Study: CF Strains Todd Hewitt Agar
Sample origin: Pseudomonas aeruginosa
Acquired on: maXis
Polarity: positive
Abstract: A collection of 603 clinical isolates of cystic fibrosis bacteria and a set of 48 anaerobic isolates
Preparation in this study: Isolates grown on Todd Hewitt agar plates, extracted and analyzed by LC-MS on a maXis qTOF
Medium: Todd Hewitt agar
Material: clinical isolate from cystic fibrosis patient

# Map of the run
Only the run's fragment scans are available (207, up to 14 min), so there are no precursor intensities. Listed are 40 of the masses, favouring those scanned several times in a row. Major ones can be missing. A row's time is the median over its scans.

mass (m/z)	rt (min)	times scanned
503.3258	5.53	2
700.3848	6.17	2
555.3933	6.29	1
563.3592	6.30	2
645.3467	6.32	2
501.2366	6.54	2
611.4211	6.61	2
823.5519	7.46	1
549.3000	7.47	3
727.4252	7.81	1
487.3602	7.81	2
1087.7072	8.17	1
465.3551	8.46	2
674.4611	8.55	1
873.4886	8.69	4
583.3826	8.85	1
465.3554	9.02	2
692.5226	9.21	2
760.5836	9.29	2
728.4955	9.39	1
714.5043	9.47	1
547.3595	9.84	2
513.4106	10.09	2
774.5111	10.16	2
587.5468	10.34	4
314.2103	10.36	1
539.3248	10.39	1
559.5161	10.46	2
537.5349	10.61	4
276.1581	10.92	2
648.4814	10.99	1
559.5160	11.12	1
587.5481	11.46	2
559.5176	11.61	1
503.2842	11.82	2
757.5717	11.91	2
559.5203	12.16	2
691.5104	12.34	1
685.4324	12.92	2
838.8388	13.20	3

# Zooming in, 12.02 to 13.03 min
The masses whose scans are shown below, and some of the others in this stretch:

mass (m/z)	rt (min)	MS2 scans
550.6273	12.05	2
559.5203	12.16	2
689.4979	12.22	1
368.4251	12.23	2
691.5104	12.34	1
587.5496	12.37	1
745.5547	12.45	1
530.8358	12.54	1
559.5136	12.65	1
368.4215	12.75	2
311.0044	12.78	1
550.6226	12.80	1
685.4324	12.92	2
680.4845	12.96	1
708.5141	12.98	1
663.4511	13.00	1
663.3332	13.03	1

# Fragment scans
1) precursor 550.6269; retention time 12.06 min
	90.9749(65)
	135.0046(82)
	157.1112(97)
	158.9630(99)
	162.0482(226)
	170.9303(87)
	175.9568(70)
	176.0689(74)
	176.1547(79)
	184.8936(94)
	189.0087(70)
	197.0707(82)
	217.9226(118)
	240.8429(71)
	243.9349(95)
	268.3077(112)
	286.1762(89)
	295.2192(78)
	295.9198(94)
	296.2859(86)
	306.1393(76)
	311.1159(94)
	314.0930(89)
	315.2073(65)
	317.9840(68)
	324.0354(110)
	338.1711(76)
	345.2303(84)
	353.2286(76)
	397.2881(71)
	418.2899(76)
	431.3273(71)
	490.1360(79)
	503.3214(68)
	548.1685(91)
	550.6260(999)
Best ion formula, uncertain: C38H80N+. A better scan would help confirm this.

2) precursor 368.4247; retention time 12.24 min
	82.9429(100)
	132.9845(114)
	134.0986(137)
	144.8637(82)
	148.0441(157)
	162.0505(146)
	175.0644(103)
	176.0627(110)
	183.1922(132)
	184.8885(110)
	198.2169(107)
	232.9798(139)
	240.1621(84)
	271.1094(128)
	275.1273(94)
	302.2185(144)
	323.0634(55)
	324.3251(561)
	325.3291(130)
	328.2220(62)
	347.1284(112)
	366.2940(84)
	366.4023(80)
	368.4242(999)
Best ion formula, uncertain: C25H54N+. A better scan would help confirm this. Some main peaks are unassigned, so the spectrum may be mixed.

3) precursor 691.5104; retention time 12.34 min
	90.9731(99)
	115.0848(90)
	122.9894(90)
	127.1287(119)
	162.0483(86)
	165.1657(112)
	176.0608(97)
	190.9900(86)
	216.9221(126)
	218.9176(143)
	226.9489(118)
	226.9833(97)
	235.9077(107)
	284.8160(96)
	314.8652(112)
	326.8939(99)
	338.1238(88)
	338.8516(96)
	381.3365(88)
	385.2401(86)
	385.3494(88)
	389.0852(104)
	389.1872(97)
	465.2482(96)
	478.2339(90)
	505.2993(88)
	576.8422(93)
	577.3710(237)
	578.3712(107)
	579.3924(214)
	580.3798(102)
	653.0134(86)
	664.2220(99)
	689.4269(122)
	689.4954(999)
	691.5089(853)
Best ion formula, uncertain: C39H72NaO8+. Another ion of the same compound would help confirm this.

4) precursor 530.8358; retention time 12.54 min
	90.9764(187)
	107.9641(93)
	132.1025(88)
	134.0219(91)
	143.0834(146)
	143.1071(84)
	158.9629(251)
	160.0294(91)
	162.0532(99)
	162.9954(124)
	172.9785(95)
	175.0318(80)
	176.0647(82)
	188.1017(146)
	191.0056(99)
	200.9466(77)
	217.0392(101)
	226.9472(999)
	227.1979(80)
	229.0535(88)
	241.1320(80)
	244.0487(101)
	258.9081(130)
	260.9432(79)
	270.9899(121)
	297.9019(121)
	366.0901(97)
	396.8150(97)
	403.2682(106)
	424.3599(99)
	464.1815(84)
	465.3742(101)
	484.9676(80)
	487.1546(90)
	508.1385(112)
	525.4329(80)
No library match. No formula scored well. Fragments with one fitting formula: 143.1071 C8H15O2+, 132.1025 C6H14NO2+.

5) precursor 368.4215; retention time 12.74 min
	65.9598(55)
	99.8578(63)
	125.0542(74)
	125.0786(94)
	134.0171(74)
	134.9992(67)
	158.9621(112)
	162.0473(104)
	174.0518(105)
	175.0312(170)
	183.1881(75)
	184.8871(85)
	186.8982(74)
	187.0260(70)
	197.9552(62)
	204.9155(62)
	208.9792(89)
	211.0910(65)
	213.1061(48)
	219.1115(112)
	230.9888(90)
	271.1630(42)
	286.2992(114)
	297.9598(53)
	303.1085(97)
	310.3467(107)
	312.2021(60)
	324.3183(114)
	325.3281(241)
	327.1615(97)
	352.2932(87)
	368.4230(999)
Best ion formula, uncertain: C25H54N+. A better scan would help confirm this.

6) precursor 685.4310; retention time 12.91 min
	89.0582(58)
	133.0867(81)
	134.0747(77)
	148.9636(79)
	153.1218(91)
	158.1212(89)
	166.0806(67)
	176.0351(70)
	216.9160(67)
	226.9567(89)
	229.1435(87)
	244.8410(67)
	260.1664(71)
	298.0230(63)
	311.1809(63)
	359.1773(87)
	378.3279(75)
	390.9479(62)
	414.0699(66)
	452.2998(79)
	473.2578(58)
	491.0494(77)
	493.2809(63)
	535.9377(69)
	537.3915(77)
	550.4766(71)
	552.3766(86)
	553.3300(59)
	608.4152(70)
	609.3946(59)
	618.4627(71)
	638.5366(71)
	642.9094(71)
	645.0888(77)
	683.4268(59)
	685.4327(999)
Best ion formula, uncertain: C42H63NaO4P+. Another ion of the same compound would help confirm this.

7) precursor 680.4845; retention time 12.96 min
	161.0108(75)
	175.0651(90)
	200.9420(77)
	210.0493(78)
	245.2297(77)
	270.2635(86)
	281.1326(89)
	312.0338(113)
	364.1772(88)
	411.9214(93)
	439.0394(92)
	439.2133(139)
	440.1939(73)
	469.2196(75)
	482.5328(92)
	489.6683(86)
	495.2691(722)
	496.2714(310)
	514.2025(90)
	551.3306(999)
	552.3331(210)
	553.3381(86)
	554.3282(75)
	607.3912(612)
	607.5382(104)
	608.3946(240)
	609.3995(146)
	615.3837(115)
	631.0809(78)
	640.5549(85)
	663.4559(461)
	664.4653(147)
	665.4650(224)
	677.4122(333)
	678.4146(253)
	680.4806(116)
[M+NH4]+ of C42H63O4P; probably Tris(2,4-di-tert-butylphenyl)phosphate, CC(C)(C)c1ccc(OP(=O)(Oc2ccc(C(C)(C)C)cc2C(C)(C)C)Oc2ccc(C(C)(C)C)cc2C(C)(C)C)c(C(C)(C)C)c1 or a near isomer. Estimated probability 0.78.
Possible structures for C42H63O4P [M+NH4]+ (probability): Tris(2,4-di-tert-butylphenyl)phosphate, CC(C)(C)c1ccc(OP(=O)(Oc2ccc(C(C)(C)C)cc2C(C)(C)C)Oc2ccc(C(C)(C)C)cc2C(C)(C)C)c(C(C)(C)C)c1 41% | none of these 59%
Peaks: 680.4806: C42H67NO4P+ precursor | 663.4559: C42H64O4P+ | 609.3995: C38H58O4P+ | 607.3912: C38H56O4P+ | 551.3306: C34H48O4P+ | 440.1939: C25H31NO4P+ | 281.1326: C22H17+

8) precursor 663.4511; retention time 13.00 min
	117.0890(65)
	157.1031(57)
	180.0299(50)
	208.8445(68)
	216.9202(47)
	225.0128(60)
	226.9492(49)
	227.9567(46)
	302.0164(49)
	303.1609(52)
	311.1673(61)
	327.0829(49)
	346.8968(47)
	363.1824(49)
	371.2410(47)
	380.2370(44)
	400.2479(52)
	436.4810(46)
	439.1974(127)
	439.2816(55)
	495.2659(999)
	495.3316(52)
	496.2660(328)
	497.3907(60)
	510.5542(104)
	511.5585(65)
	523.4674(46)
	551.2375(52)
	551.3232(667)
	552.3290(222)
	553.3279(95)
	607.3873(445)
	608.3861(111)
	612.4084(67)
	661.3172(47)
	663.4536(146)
[M+H]+ of C42H63O4P; probably Tris(2,4-di-tert-butylphenyl)phosphate, CC(C)(C)c1ccc(OP(=O)(Oc2ccc(C(C)(C)C)cc2C(C)(C)C)Oc2ccc(C(C)(C)C)cc2C(C)(C)C)c(C(C)(C)C)c1 or a near isomer. Estimated probability 0.71.
Possible structures for C42H63O4P [M+H]+ (probability): Tris(2,4-di-tert-butylphenyl)phosphate, CC(C)(C)c1ccc(OP(=O)(Oc2ccc(C(C)(C)C)cc2C(C)(C)C)Oc2ccc(C(C)(C)C)cc2C(C)(C)C)c(C(C)(C)C)c1 39% | none of these 61%
Peaks: 663.4536: C42H64O4P+ precursor | 607.3873: C38H56O4P+ | 551.3232: C34H48O4P+ | 495.2659: C30H40O4P+

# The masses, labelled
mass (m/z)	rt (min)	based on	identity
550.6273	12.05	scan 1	tentatively C38H80N+
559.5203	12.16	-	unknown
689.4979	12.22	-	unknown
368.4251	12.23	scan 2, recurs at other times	tentatively C25H54N+ (the spectrum may be mixed) (perhaps background, or a peak's tail)
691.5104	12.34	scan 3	tentatively C39H72NaO8+
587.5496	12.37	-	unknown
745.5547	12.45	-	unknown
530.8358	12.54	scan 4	unknown
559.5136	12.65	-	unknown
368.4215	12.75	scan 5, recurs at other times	tentatively C25H54N+ (perhaps background, or a peak's tail)
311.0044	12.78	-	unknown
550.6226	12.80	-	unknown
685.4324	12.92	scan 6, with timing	probably [M+Na]+ of the molecule that gives 663.4511 (likely Tris(2,4-di-tert-butylphenyl)phosphate or an isomer), usually a lab contaminant
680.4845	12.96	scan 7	likely Tris(2,4-di-tert-butylphenyl)phosphate or an isomer, C42H63O4P [M+NH4]+, usually a lab contaminant
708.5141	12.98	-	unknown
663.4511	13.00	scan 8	likely Tris(2,4-di-tert-butylphenyl)phosphate or an isomer, C42H63O4P [M+H]+, usually a lab contaminant
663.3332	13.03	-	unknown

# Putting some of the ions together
- At 13.00 min, 2 masses probably come from one molecule, likely Tris(2,4-di-tert-butylphenyl)phosphate or an isomer (C42H63O4P), usually a lab contaminant: 663.4511 [M+H]+ and 685.4324 [M+Na]+.